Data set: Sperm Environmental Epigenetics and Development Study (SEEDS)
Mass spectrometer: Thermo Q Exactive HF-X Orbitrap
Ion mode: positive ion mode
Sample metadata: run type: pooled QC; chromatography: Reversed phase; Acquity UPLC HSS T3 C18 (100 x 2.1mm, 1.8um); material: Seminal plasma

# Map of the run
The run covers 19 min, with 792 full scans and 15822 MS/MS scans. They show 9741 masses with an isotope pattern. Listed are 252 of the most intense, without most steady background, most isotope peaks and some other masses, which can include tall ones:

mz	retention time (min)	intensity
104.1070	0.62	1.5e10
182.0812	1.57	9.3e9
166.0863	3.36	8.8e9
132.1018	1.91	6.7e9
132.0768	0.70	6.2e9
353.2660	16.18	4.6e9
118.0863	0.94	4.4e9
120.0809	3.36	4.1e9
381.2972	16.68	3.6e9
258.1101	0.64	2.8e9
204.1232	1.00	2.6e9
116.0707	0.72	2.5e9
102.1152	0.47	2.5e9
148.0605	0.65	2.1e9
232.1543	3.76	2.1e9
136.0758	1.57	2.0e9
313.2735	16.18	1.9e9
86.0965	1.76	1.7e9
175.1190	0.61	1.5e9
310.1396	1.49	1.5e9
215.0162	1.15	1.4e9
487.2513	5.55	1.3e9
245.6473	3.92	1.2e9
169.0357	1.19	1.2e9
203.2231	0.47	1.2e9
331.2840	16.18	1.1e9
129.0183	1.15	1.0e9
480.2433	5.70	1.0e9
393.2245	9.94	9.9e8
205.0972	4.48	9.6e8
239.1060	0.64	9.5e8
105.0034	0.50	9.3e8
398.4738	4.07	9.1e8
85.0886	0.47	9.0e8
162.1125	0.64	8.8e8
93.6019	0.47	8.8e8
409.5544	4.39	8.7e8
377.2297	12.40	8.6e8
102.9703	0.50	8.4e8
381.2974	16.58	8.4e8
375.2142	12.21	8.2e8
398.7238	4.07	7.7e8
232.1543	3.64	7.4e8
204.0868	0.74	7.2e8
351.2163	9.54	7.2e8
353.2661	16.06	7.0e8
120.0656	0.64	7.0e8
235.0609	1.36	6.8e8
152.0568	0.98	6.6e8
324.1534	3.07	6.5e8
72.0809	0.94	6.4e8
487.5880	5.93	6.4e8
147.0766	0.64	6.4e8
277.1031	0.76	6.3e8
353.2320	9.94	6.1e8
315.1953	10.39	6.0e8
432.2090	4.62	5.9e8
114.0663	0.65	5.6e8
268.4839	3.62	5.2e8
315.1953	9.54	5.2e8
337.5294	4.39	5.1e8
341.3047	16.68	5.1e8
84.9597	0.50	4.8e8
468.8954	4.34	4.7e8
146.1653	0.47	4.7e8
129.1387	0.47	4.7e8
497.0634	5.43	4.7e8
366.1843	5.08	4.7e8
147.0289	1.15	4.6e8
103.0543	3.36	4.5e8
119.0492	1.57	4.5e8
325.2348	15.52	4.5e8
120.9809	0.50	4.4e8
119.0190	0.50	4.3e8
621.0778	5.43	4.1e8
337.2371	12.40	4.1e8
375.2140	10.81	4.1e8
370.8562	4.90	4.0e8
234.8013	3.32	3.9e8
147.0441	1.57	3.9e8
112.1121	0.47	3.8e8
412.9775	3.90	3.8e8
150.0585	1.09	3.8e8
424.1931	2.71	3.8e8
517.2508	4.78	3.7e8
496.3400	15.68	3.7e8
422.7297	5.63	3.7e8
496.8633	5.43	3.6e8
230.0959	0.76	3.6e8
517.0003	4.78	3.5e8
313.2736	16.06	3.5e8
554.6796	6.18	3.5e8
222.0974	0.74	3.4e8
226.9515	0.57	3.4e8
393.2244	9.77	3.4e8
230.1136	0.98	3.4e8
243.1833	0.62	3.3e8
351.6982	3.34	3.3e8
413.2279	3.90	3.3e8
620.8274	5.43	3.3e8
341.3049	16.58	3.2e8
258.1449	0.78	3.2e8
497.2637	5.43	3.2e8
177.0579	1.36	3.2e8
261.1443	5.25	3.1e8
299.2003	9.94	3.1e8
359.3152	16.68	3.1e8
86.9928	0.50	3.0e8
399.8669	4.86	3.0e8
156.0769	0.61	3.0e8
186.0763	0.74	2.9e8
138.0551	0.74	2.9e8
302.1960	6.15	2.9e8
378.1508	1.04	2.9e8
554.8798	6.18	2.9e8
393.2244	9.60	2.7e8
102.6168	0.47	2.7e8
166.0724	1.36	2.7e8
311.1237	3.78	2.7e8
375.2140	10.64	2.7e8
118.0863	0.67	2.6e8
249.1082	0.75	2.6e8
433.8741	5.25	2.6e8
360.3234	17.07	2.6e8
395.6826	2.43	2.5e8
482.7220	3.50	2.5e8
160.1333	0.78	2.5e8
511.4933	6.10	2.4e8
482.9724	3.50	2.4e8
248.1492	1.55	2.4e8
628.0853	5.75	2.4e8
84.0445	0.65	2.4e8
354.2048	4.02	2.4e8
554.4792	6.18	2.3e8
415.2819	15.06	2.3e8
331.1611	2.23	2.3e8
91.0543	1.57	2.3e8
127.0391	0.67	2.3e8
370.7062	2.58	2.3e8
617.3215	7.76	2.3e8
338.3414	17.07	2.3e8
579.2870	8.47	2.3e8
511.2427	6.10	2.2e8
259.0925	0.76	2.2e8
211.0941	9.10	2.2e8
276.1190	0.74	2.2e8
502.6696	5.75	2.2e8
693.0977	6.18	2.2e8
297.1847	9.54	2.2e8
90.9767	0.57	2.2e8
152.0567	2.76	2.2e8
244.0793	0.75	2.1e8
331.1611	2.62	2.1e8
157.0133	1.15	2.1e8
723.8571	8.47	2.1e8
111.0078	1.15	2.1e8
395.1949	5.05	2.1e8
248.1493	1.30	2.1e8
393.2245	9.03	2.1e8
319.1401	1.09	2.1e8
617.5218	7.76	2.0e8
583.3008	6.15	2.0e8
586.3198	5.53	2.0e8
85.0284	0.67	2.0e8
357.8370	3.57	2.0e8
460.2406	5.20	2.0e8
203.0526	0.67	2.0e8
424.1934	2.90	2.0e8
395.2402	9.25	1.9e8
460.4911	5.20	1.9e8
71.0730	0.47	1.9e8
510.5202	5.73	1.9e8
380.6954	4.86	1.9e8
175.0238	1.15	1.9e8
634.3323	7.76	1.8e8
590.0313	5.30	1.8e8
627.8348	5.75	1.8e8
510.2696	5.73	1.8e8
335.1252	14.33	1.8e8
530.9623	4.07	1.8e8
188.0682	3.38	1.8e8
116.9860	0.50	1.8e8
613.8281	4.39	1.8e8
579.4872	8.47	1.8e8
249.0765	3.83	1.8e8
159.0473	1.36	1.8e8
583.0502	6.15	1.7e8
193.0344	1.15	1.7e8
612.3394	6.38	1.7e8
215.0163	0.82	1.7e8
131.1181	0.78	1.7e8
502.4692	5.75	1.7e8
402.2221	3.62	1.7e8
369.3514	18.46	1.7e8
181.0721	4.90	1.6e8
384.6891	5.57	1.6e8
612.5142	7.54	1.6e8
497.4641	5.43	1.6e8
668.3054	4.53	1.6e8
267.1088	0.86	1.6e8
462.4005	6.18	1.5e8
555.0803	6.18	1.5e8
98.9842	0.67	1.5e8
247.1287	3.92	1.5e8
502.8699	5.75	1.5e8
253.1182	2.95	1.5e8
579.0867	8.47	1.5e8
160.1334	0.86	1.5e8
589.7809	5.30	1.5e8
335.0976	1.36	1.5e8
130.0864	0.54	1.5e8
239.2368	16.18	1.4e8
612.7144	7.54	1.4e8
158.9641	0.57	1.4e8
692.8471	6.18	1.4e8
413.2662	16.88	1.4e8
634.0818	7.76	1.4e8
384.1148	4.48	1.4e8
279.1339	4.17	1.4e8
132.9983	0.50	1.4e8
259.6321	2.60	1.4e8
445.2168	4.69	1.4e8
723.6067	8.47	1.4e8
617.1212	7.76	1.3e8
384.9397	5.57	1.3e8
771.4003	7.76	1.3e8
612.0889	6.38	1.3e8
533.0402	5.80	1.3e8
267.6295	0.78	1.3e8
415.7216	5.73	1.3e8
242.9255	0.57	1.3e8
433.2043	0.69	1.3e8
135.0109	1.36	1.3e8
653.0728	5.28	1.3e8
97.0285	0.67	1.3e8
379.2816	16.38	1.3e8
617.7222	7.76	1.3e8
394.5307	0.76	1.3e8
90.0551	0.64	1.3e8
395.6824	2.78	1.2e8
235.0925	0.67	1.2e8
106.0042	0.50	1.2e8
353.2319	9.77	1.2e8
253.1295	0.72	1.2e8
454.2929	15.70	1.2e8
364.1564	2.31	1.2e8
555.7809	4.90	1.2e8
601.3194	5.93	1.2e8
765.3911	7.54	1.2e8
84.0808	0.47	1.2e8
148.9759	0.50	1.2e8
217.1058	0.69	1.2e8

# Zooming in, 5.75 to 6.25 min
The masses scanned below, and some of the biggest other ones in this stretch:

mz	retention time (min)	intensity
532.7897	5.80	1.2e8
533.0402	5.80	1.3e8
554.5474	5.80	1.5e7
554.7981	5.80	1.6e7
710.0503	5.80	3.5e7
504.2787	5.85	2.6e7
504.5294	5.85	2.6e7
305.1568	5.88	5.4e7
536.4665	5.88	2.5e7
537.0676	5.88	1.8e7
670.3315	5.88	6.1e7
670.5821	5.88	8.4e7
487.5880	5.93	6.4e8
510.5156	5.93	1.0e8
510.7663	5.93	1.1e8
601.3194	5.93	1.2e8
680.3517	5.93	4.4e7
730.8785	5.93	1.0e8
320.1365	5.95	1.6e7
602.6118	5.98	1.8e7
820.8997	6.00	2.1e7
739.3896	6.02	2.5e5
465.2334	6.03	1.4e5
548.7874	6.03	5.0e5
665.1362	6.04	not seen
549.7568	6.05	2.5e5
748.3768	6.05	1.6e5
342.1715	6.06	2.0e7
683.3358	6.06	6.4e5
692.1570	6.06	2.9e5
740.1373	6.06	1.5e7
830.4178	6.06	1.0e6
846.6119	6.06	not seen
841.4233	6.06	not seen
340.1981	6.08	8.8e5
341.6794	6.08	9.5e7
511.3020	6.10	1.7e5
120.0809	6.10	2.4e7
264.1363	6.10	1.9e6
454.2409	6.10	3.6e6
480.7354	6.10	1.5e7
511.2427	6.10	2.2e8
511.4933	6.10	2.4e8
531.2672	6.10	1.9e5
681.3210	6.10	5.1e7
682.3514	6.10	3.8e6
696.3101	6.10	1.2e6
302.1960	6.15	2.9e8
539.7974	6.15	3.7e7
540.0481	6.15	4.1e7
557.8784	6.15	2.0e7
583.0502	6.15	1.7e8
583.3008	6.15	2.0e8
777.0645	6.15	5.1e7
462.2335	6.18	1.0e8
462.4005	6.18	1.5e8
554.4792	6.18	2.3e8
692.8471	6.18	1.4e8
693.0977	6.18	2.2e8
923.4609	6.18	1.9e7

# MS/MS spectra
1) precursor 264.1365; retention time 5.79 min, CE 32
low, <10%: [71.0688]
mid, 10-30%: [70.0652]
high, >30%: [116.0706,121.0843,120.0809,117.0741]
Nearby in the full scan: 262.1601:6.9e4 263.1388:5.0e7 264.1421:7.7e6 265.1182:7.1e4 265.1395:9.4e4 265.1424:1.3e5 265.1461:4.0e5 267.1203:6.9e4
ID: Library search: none. No formula scored well. Small ions: 120.0809 C8H10N+, 116.0706 C5H10NO2+, 70.0652 C4H8N+. The spectrum may be mixed.

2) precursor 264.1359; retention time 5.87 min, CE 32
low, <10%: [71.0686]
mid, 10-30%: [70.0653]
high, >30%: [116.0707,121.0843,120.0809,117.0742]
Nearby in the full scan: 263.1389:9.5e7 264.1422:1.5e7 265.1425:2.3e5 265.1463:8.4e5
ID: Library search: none. No formula scored well. Small ions: 120.0809 C8H10N+, 116.0707 C5H10NO2+, 70.0653 C4H8N+. The spectrum may be mixed.

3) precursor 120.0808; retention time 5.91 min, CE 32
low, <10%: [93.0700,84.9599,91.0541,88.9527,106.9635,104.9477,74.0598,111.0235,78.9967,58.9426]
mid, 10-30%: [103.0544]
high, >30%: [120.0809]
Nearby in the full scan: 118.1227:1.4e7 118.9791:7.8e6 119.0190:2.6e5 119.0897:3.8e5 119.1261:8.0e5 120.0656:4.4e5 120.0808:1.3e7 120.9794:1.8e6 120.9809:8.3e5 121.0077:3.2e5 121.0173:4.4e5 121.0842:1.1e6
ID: Composition C8H10N+; not identified further. This scan alone may not settle the call.
Peak assignments:
- 120.0809: precursor
- 103.0544: C8H7+ loss of NH3
- 93.0700: C7H9+ loss of HCN
- 91.0541: C7H7+ loss of CH3N

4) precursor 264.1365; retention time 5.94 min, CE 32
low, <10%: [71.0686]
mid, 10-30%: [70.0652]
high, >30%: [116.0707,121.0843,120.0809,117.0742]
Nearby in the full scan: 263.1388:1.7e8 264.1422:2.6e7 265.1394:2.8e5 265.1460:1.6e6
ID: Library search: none. No formula scored well. Small ions: 120.0809 C8H10N+, 116.0707 C5H10NO2+, 70.0652 C4H8N+. The spectrum may be mixed.

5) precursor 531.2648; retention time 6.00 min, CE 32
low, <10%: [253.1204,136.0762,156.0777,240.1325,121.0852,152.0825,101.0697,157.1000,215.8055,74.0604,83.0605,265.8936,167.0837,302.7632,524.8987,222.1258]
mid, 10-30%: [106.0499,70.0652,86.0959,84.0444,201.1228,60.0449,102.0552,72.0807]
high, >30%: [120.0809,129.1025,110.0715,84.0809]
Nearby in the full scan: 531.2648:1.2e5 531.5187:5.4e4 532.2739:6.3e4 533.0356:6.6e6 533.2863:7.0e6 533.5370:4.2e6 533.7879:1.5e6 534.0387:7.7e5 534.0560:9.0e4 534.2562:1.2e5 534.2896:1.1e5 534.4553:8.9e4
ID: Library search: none. No formula scored well. Small ions: 136.0762 C8H10NO+, 129.1025 C6H13N2O+, 120.0809 C8H10N+, 110.0715 C5H8N3+, 106.0499 C3H8NO3+, 102.0552 C4H8NO2+, 86.0959 C5H12N+, 84.0809 C5H10N+, 84.0444 C4H6NO+, 74.0604 C3H8NO+, 72.0807 C4H10N+, 70.0652 C4H8N+, 60.0449 C2H6NO+.

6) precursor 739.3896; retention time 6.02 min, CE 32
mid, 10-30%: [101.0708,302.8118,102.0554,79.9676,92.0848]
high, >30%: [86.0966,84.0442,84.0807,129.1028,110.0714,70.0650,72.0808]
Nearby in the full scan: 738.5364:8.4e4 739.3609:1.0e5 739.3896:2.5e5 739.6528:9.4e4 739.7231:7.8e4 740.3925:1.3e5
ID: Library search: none. No formula scored well. Small ions: 129.1028 C6H13N2O+, 110.0714 C5H8N3+, 102.0554 C4H8NO2+, 101.0708 C4H9N2O+, 86.0966 C5H12N+, 84.0807 C5H10N+, 84.0442 C4H6NO+, 72.0808 C4H10N+, 70.0650 C4H8N+. The spectrum may be mixed.

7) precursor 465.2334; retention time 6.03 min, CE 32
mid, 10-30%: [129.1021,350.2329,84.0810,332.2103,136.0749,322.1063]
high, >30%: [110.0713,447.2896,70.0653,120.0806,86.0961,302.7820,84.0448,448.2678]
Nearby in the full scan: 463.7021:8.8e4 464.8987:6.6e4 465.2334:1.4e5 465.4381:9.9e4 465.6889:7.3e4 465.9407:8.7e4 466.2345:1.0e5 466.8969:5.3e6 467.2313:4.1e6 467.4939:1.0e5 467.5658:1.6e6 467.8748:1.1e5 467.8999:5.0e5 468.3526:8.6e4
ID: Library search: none. No formula scored well. Small ions: 129.1021 C6H13N2O+, 120.0806 C8H10N+, 110.0713 C5H8N3+, 86.0961 C5H12N+, 84.0810 C5H10N+, 84.0448 C4H6NO+, 70.0653 C4H8N+. The spectrum may be mixed.

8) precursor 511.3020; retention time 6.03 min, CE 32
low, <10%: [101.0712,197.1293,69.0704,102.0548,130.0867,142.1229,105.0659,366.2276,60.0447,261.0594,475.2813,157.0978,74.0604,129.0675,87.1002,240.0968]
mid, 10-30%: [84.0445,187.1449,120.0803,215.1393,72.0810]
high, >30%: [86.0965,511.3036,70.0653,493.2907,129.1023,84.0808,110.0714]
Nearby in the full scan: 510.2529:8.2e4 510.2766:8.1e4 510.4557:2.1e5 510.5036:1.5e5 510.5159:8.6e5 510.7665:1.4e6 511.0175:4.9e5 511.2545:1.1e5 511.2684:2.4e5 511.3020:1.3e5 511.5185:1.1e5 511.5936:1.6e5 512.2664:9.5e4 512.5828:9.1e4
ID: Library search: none. Ranked ion formulas (unconfirmed): C26H43N2O8+, score 0.78. Top candidate: [M+H]+ of C26H42N2O8. If C26H43N2O8+: fragments: 493.2907 C26H41N2O7+, 475.2813 C26H39N2O6+, 366.2276 C20H32NO5+, 215.1393 C10H19N2O3+, 197.1293 C10H17N2O2+, 187.1449 C9H19N2O2+, 157.0978 C7H13N2O2+, 142.1229 C8H16NO+, 130.0867 C6H12NO2+, 129.1023 C6H13N2O+, 120.0803 C8H10N+, 105.0659 C3H9N2O2+, 102.0548 C4H8NO2+, 101.0712 C4H9N2O+, 86.0965 C5H12N+, 84.0808 C5H10N+, 84.0445 C4H6NO+, 74.0604 C3H8NO+, 72.0810 C4H10N+, 70.0653 C4H8N+, 69.0704 C5H9+, 60.0447 C2H6NO+. Mass differences fit H2O to 493.2907. The spectrum may be mixed.

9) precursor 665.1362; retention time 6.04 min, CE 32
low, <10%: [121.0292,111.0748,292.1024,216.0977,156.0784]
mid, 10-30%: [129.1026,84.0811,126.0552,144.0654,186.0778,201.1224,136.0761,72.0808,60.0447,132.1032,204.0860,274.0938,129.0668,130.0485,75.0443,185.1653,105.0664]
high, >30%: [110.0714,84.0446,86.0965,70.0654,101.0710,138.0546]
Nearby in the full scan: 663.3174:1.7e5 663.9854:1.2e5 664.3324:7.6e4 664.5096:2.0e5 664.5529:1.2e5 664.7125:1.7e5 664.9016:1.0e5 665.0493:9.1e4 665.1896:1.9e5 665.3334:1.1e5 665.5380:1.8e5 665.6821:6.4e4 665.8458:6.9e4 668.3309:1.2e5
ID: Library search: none. No formula scored well. Small ions: 144.0654 C6H10NO3+, 136.0761 C8H10NO+, 129.1026 C6H13N2O+, 126.0552 C6H8NO2+, 110.0714 C5H8N3+, 105.0664 C3H9N2O2+, 101.0710 C4H9N2O+, 86.0965 C5H12N+, 84.0811 C5H10N+, 84.0446 C4H6NO+, 75.0443 C3H7O2+, 72.0808 C4H10N+, 70.0654 C4H8N+, 60.0447 C2H6NO+.

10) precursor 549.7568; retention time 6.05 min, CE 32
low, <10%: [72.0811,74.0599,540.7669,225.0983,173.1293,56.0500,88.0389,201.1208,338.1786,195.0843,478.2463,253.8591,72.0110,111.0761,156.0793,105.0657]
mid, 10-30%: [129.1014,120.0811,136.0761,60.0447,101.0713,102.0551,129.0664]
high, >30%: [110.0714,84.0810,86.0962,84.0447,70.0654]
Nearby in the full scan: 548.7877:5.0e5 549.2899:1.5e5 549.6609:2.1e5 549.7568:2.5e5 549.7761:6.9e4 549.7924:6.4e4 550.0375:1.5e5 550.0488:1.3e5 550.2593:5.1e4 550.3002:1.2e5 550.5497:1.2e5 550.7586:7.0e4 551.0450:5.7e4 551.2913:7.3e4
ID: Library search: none. No formula scored well. Small ions: 136.0761 C8H10NO+, 129.0664 C5H9N2O2+, 120.0811 C8H10N+, 110.0714 C5H8N3+, 105.0657 C3H9N2O2+, 102.0551 C4H8NO2+, 101.0713 C4H9N2O+, 88.0389 C3H6NO2+, 86.0962 C5H12N+, 84.0810 C5H10N+, 84.0447 C4H6NO+, 74.0599 C3H8NO+, 72.0811 C4H10N+, 70.0654 C4H8N+, 60.0447 C2H6NO+, 56.0500 C3H6N+. The spectrum may be mixed.

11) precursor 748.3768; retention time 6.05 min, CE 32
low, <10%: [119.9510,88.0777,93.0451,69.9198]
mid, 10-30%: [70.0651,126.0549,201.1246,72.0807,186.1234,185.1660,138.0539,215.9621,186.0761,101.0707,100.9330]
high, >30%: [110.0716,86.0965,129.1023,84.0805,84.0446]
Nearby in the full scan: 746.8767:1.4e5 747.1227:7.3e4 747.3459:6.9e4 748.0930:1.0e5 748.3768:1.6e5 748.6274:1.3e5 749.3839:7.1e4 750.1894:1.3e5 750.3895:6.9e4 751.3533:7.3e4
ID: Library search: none. No formula scored well. Small ions: 129.1023 C6H13N2O+, 126.0549 C6H8NO2+, 110.0716 C5H8N3+, 101.0707 C4H9N2O+, 93.0451 C5H5N2+, 86.0965 C5H12N+, 84.0805 C5H10N+, 84.0446 C4H6NO+, 72.0807 C4H10N+, 70.0651 C4H8N+. The spectrum may be mixed.

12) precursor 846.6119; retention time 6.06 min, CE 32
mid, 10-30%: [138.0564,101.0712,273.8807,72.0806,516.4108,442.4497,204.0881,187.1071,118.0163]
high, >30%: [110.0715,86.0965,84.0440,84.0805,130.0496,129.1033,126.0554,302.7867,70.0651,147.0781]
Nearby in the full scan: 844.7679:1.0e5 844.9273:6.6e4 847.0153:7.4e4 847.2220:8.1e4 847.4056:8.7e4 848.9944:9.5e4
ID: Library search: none. No formula scored well. Small ions: 130.0496 C5H8NO3+, 126.0554 C6H8NO2+, 110.0715 C5H8N3+, 101.0712 C4H9N2O+, 86.0965 C5H12N+, 84.0805 C5H10N+, 84.0440 C4H6NO+, 72.0806 C4H10N+, 70.0651 C4H8N+.

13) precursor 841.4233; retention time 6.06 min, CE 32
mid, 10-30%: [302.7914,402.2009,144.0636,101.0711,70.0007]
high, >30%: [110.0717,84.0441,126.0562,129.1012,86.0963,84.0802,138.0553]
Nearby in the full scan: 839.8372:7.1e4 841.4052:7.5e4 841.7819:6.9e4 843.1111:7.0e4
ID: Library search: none. No formula scored well. Small ions: 138.0553 C7H8NO2+, 110.0717 C5H8N3+, 101.0711 C4H9N2O+, 86.0963 C5H12N+, 84.0441 C4H6NO+.

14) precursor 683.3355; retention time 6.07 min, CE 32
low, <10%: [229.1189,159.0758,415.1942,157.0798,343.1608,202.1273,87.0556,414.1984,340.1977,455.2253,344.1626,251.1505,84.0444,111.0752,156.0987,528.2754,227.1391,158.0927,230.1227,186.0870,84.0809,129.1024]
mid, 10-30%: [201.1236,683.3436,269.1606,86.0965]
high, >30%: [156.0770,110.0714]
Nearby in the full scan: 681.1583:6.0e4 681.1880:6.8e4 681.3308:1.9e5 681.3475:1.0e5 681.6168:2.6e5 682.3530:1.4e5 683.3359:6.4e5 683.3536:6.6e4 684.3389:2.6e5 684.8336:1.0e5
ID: Likely formula C29H46N8O11 ([M+H]+, ion C29H47N8O11+).
Peak assignments:
- 683.3436: precursor
- 344.1626: C19H18N7+
- 251.1505: C12H19N4O2+
- 201.1236: C9H17N2O3+
- 159.0758: C6H11N2O3+
- 156.0770: C6H10N3O2+
- 110.0714: C5H8N3+
- 87.0556: C3H7N2O+
- 86.0965: C5H12N+
- 84.0444: C4H6NO+

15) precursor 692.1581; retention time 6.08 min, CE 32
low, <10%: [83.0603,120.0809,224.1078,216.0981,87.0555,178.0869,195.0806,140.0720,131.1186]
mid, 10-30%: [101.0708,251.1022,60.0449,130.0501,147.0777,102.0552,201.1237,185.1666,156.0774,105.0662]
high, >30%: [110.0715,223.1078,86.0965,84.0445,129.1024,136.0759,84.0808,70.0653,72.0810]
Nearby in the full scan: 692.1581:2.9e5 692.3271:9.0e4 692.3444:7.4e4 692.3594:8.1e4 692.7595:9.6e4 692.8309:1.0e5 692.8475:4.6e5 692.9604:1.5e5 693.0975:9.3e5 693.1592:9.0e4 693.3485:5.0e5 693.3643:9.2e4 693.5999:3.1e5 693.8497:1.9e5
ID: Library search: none. No formula scored well. Small ions: 136.0759 C8H10NO+, 130.0501 C5H8NO3+, 129.1024 C6H13N2O+, 120.0809 C8H10N+, 110.0715 C5H8N3+, 105.0662 C3H9N2O2+, 102.0552 C4H8NO2+, 101.0708 C4H9N2O+, 87.0555 C3H7N2O+, 86.0965 C5H12N+, 84.0808 C5H10N+, 84.0445 C4H6NO+, 83.0603 C4H7N2+, 72.0810 C4H10N+, 70.0653 C4H8N+, 60.0449 C2H6NO+. The spectrum may be mixed.

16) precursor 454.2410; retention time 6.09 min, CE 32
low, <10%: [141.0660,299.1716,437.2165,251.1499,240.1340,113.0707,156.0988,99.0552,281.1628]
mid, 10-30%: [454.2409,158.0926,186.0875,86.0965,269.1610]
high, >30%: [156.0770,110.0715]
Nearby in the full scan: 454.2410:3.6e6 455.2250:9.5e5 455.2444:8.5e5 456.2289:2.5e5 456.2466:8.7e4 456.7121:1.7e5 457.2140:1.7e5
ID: Likely formula C19H31N7O6 ([M+H]+, ion C19H32N7O6+). Likely class: Polypeptides.
Peak assignments:
- 454.2409: precursor
- 299.1716: C13H23N4O4+ loss of C6H9N3O2
- 269.1610: C12H21N4O3+ loss of C7H11N3O3
- 186.0875: C7H12N3O3+
- 158.0926: C6H12N3O2+
- 156.0770: C6H10N3O2+
- 141.0660: C6H9N2O2+
- 110.0715: C5H8N3+
- 86.0965: C5H12N+
Chance of each structure for C19H31N7O6 [M+H]+:
- 0.13 CC(C)CC(NC(=O)C(C)NC(=O)C(N)CC(N)=O)C(=O)NC(Cc1cnc[nH]1)C(=O)O (in silico)
- 0.87 not listed

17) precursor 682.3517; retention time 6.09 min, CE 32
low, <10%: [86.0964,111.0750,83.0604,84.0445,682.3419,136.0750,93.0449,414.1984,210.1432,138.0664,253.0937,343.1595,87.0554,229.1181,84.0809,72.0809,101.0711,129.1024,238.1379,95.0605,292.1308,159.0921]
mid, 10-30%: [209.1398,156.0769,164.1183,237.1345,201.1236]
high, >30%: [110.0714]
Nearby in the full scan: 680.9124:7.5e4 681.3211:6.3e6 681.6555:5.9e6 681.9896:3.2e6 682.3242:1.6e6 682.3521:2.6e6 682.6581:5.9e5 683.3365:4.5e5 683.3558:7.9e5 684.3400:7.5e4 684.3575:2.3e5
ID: Likely formula C29H47N9O10 ([M+H]+, ion C29H48N9O10+).
Peak assignments:
- 237.1345: C11H17N4O2+
- 209.1398: C10H17N4O+
- 201.1236: C9H17N2O3+
- 164.1183: C9H14N3+
- 156.0769: C6H10N3O2+
- 138.0664: C6H8N3O+
- 136.0750: C8H10NO+
- 110.0714: C5H8N3+
- 93.0449: C5H5N2+
- 86.0964: C5H12N+
- 84.0445: C4H6NO+
- 83.0604: C4H7N2+

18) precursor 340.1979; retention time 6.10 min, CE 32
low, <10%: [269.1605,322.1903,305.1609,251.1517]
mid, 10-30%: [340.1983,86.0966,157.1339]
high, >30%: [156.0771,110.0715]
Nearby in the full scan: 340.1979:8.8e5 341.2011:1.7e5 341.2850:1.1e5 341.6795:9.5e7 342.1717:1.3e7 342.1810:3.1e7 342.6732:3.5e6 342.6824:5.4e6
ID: Likely formula C15H25N5O4 ([M+H]+, ion C15H26N5O4+).
Peak assignments:
- 340.1983: precursor
- 269.1605: C12H21N4O3+ loss of C3H5NO
- 157.1339: C8H17N2O+ loss of C7H9N3O3
- 156.0771: C6H10N3O2+ loss of C9H16N2O2
- 110.0715: C5H8N3+
- 86.0966: C5H12N+
Chance of each structure for C15H25N5O4 [M+H]+:
- 0.46 CCC(C)C(NC(=O)C(C)N)C(=O)NC(Cc1cnc[nH]1)C(=O)O
- 0.05 CC(C)CC(NC(=O)C(C)N)C(=O)NC(Cc1cnc[nH]1)C(=O)O
- 0.49 not listed

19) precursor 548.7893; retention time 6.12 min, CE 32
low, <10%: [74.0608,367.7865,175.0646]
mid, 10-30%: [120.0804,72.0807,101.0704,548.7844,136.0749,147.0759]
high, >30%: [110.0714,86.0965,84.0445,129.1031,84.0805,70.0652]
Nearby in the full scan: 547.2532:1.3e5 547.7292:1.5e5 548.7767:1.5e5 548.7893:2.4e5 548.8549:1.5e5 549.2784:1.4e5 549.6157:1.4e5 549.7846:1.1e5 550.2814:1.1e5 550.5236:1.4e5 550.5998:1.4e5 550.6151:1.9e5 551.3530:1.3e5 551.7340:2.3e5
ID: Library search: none. No formula scored well. Small ions: 147.0759 C5H11N2O3+, 120.0804 C8H10N+, 110.0714 C5H8N3+, 86.0965 C5H12N+, 84.0805 C5H10N+, 84.0445 C4H6NO+, 72.0807 C4H10N+, 70.0652 C4H8N+. The spectrum may be mixed.

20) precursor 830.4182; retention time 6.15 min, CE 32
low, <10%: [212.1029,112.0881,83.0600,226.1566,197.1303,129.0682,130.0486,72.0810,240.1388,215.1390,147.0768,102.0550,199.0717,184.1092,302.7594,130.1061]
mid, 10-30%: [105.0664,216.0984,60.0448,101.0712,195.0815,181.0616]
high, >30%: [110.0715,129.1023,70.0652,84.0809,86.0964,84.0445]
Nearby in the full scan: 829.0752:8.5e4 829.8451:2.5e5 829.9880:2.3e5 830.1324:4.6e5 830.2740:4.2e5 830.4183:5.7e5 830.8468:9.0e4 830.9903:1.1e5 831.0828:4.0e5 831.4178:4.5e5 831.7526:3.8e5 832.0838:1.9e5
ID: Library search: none. No formula scored well. Small ions: 147.0768 C5H11N2O3+, 129.1023 C6H13N2O+, 110.0715 C5H8N3+, 105.0664 C3H9N2O2+, 102.0550 C4H8NO2+, 101.0712 C4H9N2O+, 86.0964 C5H12N+, 84.0809 C5H10N+, 84.0445 C4H6NO+, 83.0600 C4H7N2+, 72.0810 C4H10N+, 70.0652 C4H8N+, 60.0448 C2H6NO+. The spectrum may be mixed.

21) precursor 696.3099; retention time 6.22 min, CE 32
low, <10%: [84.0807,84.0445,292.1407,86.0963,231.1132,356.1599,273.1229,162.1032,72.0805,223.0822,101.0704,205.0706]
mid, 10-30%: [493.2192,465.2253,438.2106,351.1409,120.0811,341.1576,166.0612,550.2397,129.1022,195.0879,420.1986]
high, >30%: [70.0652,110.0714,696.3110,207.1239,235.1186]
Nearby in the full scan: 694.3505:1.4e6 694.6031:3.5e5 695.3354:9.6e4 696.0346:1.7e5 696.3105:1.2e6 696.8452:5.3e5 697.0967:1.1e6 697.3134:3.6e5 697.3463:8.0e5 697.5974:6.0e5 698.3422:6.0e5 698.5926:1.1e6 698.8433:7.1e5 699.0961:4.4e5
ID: Likely formula C32H41N9O9 ([M+H]+, ion C32H42N9O9+).
Peak assignments:
- 696.3110: precursor
- 550.2397: C27H32N7O6+ loss of C5H10N2O3
- 438.2106: C18H28N7O6+
- 356.1599: C19H22N3O4+
- 341.1576: C13H21N6O5+
- 292.1407: C13H18N5O3+
- 273.1229: C15H17N2O3+
- 231.1132: C13H15N2O2+
- 207.1239: C10H15N4O+
- 195.0879: C8H11N4O2+
- 166.0612: C7H8N3O2+
- 162.1032: C9H12N3+
- 129.1022: C6H13N2O+
- 120.0811: C8H10N+
- 110.0714: C5H8N3+
- 86.0963: C5H12N+
- 84.0807: C5H10N+
- 84.0445: C4H6NO+
- 72.0805: C4H10N+
- 70.0652: C4H8N+
Chance of each structure for C32H41N9O9 [M+H]+:
- 0.21 NC(=O)CCC(NC(=O)CNC(=O)C(Cc1cnc[nH]1)NC(=O)C1CCCN1C(=O)C(Cc1ccccc1)NC(=O)C1CCC(=O)N1)C(=O)O (in silico)
- 0.79 not listed

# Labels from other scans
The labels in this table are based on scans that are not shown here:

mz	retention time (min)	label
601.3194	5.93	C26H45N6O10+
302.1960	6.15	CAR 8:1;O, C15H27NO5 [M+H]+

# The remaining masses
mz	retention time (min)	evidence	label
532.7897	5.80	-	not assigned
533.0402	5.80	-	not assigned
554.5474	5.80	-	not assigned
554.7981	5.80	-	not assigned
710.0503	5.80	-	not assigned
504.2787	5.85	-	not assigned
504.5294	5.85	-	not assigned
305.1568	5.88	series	probably a PEG-type polymer or detergent, one of a series 44.026 Da apart in neutral mass
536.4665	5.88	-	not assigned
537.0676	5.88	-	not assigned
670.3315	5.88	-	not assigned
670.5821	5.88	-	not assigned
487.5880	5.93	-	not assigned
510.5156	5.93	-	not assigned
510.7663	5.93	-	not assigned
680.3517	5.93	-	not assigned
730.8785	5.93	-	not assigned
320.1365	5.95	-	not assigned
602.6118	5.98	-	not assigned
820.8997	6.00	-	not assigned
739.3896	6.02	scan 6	not assigned
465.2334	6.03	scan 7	not assigned
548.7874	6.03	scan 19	not assigned
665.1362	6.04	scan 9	not assigned
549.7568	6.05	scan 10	not assigned
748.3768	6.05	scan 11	not assigned
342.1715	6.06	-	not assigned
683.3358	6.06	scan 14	probably C29H46N8O11 [M+H]+
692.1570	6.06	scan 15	not assigned
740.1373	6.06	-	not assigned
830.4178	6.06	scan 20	not assigned
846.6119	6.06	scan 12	not assigned
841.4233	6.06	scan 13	not assigned
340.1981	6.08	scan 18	probably C15H25N5O4 [M+H]+
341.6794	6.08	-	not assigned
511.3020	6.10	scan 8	not assigned
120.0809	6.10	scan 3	probably C8H10N+
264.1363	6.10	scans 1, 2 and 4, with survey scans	probably an isotope peak of 263.1389
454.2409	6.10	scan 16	probably C19H31N7O6 [M+H]+
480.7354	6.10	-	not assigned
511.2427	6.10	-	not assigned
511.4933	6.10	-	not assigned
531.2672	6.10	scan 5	not assigned
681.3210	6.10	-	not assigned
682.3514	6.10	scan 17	probably C29H47N9O10 [M+H]+
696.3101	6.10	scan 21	probably C32H41N9O9 [M+H]+
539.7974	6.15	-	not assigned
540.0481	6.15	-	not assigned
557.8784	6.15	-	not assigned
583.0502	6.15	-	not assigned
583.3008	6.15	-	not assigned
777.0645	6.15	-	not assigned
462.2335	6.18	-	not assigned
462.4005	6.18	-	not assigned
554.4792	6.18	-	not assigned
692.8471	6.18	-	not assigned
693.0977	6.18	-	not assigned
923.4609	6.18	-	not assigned